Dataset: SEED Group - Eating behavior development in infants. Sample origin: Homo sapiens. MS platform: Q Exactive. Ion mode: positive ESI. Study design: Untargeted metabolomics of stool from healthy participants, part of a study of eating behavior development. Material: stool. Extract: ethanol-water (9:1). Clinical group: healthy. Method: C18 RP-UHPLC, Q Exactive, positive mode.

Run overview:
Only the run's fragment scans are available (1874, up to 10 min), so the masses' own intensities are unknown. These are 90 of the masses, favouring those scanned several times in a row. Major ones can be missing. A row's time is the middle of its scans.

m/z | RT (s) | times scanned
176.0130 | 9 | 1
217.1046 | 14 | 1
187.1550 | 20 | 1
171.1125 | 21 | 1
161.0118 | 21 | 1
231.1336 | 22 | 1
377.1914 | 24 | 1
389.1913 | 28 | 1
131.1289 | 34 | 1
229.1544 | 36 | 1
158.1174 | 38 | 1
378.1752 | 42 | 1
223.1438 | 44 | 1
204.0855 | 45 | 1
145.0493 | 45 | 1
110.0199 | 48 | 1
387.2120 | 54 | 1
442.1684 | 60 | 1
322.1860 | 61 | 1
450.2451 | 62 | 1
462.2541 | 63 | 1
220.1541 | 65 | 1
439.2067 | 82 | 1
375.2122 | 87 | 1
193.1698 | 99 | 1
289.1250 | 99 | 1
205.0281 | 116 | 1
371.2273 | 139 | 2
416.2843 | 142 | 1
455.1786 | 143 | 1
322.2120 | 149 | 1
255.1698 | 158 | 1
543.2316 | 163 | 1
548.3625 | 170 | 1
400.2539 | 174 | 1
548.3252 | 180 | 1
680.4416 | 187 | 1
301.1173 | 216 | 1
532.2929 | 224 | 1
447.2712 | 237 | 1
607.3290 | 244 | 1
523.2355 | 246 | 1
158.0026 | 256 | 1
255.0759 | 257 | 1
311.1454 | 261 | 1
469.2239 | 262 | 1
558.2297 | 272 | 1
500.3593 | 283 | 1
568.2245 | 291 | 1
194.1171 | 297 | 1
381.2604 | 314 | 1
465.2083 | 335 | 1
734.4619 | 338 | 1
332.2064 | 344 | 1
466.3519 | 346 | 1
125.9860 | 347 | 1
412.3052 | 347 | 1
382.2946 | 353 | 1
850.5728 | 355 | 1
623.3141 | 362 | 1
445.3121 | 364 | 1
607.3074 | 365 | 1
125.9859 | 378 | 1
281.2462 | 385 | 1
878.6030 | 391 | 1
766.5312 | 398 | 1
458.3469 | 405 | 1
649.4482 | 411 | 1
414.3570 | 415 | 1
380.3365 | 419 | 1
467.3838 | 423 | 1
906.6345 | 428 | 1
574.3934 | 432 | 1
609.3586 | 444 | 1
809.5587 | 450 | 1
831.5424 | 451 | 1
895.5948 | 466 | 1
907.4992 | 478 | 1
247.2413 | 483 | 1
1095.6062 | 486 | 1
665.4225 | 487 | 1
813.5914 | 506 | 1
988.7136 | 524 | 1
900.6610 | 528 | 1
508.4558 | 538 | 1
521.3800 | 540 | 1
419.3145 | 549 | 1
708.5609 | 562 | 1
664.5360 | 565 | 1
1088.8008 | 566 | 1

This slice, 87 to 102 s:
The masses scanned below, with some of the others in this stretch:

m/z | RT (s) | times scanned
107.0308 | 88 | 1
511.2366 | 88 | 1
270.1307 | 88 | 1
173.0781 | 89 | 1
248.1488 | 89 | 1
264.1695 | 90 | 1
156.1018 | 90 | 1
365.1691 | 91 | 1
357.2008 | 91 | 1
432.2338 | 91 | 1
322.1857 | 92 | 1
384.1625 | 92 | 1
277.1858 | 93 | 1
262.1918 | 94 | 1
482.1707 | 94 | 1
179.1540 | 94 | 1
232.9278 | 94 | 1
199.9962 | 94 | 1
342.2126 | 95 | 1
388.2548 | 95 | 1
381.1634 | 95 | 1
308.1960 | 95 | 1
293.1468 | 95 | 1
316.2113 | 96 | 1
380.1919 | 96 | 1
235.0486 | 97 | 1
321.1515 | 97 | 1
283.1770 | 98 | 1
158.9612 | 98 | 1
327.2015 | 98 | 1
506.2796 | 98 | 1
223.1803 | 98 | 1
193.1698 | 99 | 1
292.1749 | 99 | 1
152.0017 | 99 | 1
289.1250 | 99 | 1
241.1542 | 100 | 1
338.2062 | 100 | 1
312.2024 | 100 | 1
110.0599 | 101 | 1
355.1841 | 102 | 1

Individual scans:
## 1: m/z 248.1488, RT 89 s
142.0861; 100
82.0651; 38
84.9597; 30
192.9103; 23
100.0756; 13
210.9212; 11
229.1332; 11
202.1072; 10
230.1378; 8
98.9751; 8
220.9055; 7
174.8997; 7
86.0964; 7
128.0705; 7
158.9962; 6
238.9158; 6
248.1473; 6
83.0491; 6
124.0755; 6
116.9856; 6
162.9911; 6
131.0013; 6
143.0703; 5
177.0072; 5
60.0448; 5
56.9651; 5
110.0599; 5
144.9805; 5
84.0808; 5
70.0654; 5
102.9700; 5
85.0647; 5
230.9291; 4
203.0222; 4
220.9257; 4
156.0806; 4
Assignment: Ion C11H22NO5+, likely [M+H]+ of C11H21NO5; structure open. (p = 0.89). Class: Carboxylic acids and derivatives.
Assigned peaks:
  248.1473 precursor
  230.1378 C11H20NO4+
  202.1072 C9H16NO4+
  143.0703 C7H11O3+
  142.0861 C7H12NO2+
  128.0705 C6H10NO2+
  124.0755 C7H10NO+
  110.0599 C6H8NO+
  100.0756 C5H10NO+
  86.0964 C5H12N+
  85.0647 C5H9O+
  84.0808 C5H10N+
  83.0491 C5H7O+
  82.0651 C5H8N+
  70.0654 C4H8N+
  60.0448 C2H6NO+

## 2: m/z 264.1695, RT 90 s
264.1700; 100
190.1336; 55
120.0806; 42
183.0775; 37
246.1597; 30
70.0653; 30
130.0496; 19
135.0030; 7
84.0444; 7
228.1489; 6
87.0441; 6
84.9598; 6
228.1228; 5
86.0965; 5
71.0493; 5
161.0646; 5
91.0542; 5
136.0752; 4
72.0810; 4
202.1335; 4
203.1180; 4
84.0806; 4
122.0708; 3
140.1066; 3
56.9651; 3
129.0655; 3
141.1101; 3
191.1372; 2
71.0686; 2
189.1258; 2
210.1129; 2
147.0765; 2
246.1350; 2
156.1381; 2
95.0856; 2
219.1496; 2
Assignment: Best ion formula, uncertain: C14H22N3O2+. (p = 0.59).
Assigned peaks:
  264.1700 precursor
  246.1597 C14H20N3O+
  228.1489 C14H18N3+
  203.1180 C12H15N2O+
  202.1335 C12H16N3+
  190.1336 C11H16N3+
  140.1066 C8H14NO+
  136.0752 C8H10NO+
  129.0655 C5H9N2O2+
  122.0708 C6H8N3+
  120.0806 C8H10N+
  91.0542 C7H7+
  87.0441 C4H7O2+
  86.0965 C5H12N+
  84.0806 C5H10N+
  84.0444 C4H6NO+
  72.0810 C4H10N+
  71.0493 C4H7O+
  70.0653 C4H8N+

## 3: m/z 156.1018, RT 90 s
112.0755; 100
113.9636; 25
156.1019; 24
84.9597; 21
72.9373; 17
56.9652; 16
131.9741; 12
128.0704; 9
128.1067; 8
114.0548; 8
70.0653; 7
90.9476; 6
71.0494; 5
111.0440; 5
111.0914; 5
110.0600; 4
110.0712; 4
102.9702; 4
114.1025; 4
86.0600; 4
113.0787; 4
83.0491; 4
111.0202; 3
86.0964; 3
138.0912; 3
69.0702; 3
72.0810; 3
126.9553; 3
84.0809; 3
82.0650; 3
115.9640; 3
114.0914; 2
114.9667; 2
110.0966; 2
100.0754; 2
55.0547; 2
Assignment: Composition C8H14NO2+; not identified further. (p = 0.99).
Assigned peaks:
  156.1019 precursor
  128.1067 C7H14NO+
  128.0704 C6H10NO2+
  114.0548 C5H8NO2+
  112.0755 C6H10NO+
  111.0440 C6H7O2+
  110.0600 C6H8NO+
  71.0494 C4H7O+
  70.0653 C4H8N+

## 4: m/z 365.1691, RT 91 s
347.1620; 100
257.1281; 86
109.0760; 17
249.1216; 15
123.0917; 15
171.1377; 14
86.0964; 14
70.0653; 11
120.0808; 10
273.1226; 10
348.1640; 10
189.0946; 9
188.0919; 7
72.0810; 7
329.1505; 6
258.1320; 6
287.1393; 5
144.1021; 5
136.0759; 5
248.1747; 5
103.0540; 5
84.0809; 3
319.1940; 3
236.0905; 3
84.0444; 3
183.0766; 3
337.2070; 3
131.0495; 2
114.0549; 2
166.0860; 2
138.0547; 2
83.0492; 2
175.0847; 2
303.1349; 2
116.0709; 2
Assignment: Fragments with one fitting formula: 144.1021 C7H14NO2+, 123.0917 C7H11N2+, 120.0808 C8H10N+, 109.0760 C6H9N2+, 86.0964 C5H12N+, 72.0810 C4H10N+, 70.0653 C4H8N+. Formula: undetermined. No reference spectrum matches.

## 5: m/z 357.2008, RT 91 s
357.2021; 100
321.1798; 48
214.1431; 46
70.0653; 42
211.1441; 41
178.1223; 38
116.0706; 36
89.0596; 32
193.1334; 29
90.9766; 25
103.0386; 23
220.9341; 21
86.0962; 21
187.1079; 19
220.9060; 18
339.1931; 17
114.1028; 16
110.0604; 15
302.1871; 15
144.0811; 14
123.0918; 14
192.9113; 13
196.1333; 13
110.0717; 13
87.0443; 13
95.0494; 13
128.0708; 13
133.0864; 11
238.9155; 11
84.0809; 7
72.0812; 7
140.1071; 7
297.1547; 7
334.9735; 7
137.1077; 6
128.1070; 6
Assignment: Ion C17H29N2O6+, likely [M+H]+ of C17H28N2O6; structure open. (p = 0.79). Class: Carboxylic acids and derivatives.
Assigned peaks:
  357.2021 precursor
  339.1931 C17H27N2O5+
  321.1798 C17H25N2O4+
  214.1431 C11H20NO3+
  211.1441 C11H19N2O2+
  196.1333 C11H18NO2+
  193.1334 C11H17N2O+
  187.1079 C8H15N2O3+
  178.1223 C11H16NO+
  144.0811 C10H10N+
  140.1071 C8H14NO+
  137.1077 C8H13N2+
  128.1070 C7H14NO+
  128.0708 C6H10NO2+
  123.0918 C7H11N2+
  116.0706 C5H10NO2+
  110.0604 C6H8NO+
  103.0386 C4H7O3+
  95.0494 C6H7O+
  89.0596 C4H9O2+
  87.0443 C4H7O2+
  86.0962 C5H12N+
  84.0809 C5H10N+
  72.0812 C4H10N+
  70.0653 C4H8N+

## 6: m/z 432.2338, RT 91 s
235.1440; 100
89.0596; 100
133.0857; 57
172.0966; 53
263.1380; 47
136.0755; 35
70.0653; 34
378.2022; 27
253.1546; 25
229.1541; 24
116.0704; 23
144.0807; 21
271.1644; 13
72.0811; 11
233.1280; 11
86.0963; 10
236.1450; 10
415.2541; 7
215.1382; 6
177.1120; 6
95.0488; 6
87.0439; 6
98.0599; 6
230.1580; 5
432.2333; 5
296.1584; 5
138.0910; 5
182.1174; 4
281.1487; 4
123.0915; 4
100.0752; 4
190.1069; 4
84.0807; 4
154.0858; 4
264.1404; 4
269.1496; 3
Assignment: Mass differences fit 3 H2O to 378.2022, C8H13NO5 to 229.1541. Fragments with one fitting formula: 144.0807 C10H10N+, 116.0704 C5H10NO2+, 89.0596 C4H9O2+, 87.0439 C4H7O2+, 86.0963 C5H12N+, 72.0811 C4H10N+, 70.0653 C4H8N+. Often a marker: 89.0596 (polyethylene glycol unit), 70.0653 (proline immonium); isomers are possible. Candidate ion formulas, none certain: C19H34N3O8+, score 0.09. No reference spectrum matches.

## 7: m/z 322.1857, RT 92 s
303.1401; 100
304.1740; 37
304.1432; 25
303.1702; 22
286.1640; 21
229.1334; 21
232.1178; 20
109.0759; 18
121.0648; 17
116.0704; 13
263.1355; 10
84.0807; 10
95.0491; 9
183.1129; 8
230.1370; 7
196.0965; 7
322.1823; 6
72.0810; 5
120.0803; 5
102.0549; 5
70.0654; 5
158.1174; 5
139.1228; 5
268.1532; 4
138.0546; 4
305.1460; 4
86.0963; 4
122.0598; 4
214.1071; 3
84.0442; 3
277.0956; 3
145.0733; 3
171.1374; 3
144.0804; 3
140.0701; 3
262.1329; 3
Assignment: Composition C14H28NO7+; not identified further. A better scan would help confirm this.

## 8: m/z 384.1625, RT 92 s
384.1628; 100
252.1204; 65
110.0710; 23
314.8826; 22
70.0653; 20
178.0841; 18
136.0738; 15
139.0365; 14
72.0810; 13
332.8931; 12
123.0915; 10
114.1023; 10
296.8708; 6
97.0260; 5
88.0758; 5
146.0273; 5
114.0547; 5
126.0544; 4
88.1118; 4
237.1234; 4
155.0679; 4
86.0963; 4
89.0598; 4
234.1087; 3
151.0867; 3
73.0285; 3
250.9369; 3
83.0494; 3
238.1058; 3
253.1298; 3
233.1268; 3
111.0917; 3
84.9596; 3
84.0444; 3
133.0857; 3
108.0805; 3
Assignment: Mass differences fit C5H8O4 to 252.1204. Fragments with one fitting formula: 151.0867 C8H11N2O+, 123.0915 C7H11N2+, 114.0547 C5H8NO2+, 110.0710 C5H8N3+, 89.0598 C4H9O2+, 88.1118 C5H14N+, 88.0758 C4H10NO+, 86.0963 C5H12N+, 73.0285 C3H5O2+, 72.0810 C4H10N+, 70.0653 C4H8N+. Often a marker: 110.0710 (histidine immonium), 70.0653 (proline immonium); isomers are possible. Formula: undetermined. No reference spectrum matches.

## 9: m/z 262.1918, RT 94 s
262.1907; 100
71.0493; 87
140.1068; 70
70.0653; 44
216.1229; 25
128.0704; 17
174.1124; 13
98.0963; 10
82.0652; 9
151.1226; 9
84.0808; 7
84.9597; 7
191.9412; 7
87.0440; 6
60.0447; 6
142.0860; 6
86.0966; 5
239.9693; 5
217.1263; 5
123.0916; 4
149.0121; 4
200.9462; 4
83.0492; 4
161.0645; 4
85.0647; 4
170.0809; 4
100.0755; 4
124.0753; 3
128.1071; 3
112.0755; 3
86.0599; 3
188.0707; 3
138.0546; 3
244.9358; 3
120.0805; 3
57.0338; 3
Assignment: Fragments with one fitting formula: 151.1226 C9H15N2+, 123.0916 C7H11N2+, 98.0963 C6H12N+, 86.0966 C5H12N+, 84.0808 C5H10N+, 82.0652 C5H8N+, 71.0493 C4H7O+, 70.0653 C4H8N+, 60.0447 C2H6NO+. Often a marker: 70.0653 (proline immonium); isomers are possible. Formula: undetermined. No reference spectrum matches.

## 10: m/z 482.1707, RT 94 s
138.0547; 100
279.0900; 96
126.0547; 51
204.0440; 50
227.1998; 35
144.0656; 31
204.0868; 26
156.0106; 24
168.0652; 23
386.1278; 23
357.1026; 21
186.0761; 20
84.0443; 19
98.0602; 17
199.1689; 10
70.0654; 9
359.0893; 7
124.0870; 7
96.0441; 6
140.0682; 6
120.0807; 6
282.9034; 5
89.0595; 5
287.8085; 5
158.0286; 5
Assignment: Tentatively CC(=O)NC1C(Nc2ccc(S(=O)(=O)Nc3nc(C)cc(C)n3)cc2)OC(CO)C(O)C1O or a related isomer (C20H27N5O7S, [M+H]+). (p = 0.52). Class: Benzene and substituted derivatives.
Candidates for C20H27N5O7S [M+H]+, with the chance of each:
  CC(=O)NC1C(Nc2ccc(S(=O)(=O)Nc3nc(C)cc(C)n3)cc2)OC(CO)C(O)C1O: 40%
  other: 60%
Assigned peaks:
  359.0893 C14H19N2O7S+
  199.1689 C12H23O2+
  168.0652 C8H10NO3+
  158.0286 C2H8NO7+
  156.0106 C6H6NO2S+
  144.0656 C6H10NO3+
  138.0547 C7H8NO2+
  126.0547 C6H8NO2+
  124.0870 C6H10N3+
  120.0807 C8H10N+
  98.0602 C5H8NO+
  96.0441 C5H6NO+
  89.0595 C4H9O2+
  84.0443 C4H6NO+
  70.0654 C4H8N+

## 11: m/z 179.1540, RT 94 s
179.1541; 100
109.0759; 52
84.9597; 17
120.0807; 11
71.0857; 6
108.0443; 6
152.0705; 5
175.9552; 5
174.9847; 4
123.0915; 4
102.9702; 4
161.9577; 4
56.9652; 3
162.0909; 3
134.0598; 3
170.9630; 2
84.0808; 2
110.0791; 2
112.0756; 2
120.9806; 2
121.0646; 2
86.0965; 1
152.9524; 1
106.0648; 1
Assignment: Composition C11H19N2+; not identified further. (p = 0.99).
Assigned peaks:
  179.1541 precursor
  123.0915 C7H11N2+
  120.0807 C8H10N+
  109.0759 C6H9N2+
  71.0857 C5H11+

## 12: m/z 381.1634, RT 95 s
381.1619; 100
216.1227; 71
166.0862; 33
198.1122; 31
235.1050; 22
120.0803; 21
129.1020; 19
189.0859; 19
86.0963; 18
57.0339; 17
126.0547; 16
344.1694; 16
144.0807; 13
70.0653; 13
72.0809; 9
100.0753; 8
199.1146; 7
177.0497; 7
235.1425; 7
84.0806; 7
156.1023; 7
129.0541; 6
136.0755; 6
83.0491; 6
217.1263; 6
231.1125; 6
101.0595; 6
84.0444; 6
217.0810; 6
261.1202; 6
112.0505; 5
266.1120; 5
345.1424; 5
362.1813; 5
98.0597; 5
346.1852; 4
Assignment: Mass differences fit C6H10O4 to 235.1050. Fragments with one fitting formula: 156.1023 C8H14NO2+, 144.0807 C10H10N+, 120.0803 C8H10N+, 86.0963 C5H12N+, 84.0806 C5H10N+, 84.0444 C4H6NO+, 72.0809 C4H10N+, 70.0653 C4H8N+, 57.0339 C3H5O+. Often a marker: 120.0803 (phenylalanine immonium), 86.0963 (leucine or isoleucine immonium), 70.0653 (proline immonium); isomers are possible. Formula: undetermined. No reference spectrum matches.

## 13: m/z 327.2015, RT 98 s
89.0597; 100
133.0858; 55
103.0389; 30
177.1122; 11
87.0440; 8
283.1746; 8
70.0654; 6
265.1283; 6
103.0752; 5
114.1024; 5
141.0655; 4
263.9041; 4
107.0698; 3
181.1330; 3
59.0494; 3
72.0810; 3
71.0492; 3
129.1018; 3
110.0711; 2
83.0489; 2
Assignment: Composition C14H31O8+; not identified further. (p = 1.00). Class: Organooxygen compounds.
Assigned peaks:
  283.1746 C12H27O7+
  265.1283 C11H21O7+
  177.1122 C8H17O4+
  103.0752 C5H11O2+
  103.0389 C4H7O3+
  89.0597 C4H9O2+
  87.0440 C4H7O2+

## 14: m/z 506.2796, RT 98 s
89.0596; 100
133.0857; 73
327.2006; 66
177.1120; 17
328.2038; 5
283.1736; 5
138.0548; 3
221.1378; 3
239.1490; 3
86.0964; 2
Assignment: Ion C20H44NO13+, likely [M+NH4]+ of C20H40O13; structure open. (p = 0.96). Class: Organooxygen compounds.
Candidates for C20H40O13 [M+NH4]+, with the chance of each:
  OCCOCCOCCOCCOCCOCCOCCOC1OC(CO)C(O)C(O)C1O (in silico): 20%
  other: 80%
Assigned peaks:
  327.2006 C14H31O8+
  283.1736 C12H27O7+
  177.1120 C8H17O4+
  89.0596 C4H9O2+

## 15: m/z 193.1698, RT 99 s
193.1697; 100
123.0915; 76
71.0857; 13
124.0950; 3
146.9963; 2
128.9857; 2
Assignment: Composition C12H21N2+; not identified further. (p = 0.99).
Assigned peaks:
  193.1697 precursor
  123.0915 C7H11N2+
  71.0857 C5H11+

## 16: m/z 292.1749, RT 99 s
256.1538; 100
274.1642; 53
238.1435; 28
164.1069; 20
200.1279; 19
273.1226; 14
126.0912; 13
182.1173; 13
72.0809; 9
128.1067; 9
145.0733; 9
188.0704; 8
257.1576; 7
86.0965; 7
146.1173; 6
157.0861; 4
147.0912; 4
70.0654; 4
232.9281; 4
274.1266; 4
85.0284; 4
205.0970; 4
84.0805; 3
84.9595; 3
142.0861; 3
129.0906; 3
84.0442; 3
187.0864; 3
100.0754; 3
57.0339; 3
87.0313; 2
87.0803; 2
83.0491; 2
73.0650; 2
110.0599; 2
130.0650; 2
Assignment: Ion C13H26NO6+, likely [M+H]+ of C13H25NO6; structure open. (p = 0.78).
Assigned peaks:
  274.1642 C13H24NO5+
  256.1538 C13H22NO4+
  238.1435 C13H20NO3+
  200.1279 C10H18NO3+
  182.1173 C10H16NO2+
  164.1069 C10H14NO+
  157.0861 C8H13O3+
  146.1173 C7H16NO2+
  128.1067 C7H14NO+
  126.0912 C7H12NO+
  86.0965 C5H12N+
  72.0809 C4H10N+

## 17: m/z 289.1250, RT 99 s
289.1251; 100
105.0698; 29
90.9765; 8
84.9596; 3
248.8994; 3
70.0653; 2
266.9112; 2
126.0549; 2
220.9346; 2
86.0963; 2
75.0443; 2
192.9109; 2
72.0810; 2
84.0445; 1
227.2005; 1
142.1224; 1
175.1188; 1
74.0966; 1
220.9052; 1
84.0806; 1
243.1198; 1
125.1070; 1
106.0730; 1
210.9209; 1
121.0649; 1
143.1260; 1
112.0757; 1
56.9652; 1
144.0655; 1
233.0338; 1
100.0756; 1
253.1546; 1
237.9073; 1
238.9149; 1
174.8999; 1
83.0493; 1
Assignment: Ion C11H22NaO7+, likely [M+Na]+ of C11H22O7; structure open. (p = 0.93). Class: Carboxylic acids and derivatives. Another ion of the same compound would help confirm this.
Assigned peaks:
  289.1251 precursor
  105.0698 C8H9+
  75.0443 C3H7O2+

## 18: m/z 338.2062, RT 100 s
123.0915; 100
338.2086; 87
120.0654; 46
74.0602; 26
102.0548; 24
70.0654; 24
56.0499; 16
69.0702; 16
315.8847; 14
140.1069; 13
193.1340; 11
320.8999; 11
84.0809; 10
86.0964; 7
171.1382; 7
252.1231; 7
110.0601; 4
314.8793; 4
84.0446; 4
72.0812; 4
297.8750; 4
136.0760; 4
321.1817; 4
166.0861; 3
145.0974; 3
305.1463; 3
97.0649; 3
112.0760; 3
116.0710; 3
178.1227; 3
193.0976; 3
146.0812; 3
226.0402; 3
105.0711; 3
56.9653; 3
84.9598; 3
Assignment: Ion C17H28N3O4+; neutral C17H27N3O4, RDBE 6; structure open.
Assigned peaks:
  338.2086 precursor
  252.1231 C13H18NO4+
  193.1340 C11H17N2O+
  171.1382 C10H19O2+
  140.1069 C8H14NO+
  123.0915 C7H11N2+
  120.0654 C4H10NO3+
  110.0601 C6H8NO+
  102.0548 C4H8NO2+
  86.0964 C5H12N+
  84.0809 C5H10N+
  84.0446 C4H6NO+
  74.0602 C3H8NO+
  72.0812 C4H10N+
  70.0654 C4H8N+
  69.0702 C5H9+
  56.0499 C3H6N+

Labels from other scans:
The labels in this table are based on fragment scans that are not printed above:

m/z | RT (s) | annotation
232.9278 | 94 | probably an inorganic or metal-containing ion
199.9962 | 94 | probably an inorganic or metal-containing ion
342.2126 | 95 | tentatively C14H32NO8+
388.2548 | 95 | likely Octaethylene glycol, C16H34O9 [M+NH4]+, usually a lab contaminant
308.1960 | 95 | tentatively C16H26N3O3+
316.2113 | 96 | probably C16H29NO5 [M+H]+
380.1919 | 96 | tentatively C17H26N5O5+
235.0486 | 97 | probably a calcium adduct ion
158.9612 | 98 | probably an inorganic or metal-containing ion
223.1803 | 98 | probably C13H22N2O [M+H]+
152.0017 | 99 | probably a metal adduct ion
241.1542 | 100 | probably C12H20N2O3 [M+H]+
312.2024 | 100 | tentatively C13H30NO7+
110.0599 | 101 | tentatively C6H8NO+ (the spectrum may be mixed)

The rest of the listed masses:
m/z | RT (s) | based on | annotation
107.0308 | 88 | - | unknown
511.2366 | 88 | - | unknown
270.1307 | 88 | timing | probably [M+Na]+ of the molecule that gives 248.1488 (C11H21NO5)
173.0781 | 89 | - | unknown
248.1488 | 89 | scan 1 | probably C11H21NO5 [M+H]+
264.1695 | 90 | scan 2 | tentatively C14H22N3O2+
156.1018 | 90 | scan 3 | C8H14NO2+
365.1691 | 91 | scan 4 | unknown
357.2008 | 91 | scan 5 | probably C17H28N2O6 [M+H]+
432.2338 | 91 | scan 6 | unknown
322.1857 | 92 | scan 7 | probably C14H28NO7+
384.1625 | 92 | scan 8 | unknown
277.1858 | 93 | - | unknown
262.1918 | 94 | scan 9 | unknown
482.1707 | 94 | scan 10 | tentatively CC(=O)NC1C(Nc2ccc(S(=O)(=O)Nc3nc(C)cc(C)n3)cc2)OC(CO)C(O)C1O or an isomer, C20H27N5O7S [M+H]+
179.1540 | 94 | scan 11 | C11H19N2+
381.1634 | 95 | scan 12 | unknown
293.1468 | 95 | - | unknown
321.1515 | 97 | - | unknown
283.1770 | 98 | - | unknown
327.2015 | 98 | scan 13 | C14H31O8+
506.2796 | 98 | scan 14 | probably C20H40O13 [M+NH4]+
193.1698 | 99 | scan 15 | C12H21N2+
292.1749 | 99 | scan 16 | probably C13H25NO6 [M+H]+
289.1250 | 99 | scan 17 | probably C11H22O7 [M+Na]+
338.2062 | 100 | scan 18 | C17H28N3O4+
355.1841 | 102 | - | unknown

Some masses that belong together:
- At 89 s, 2 masses probably come from one molecule, C11H21NO5: 248.1488 [M+H]+ and 270.1307 [M+Na]+.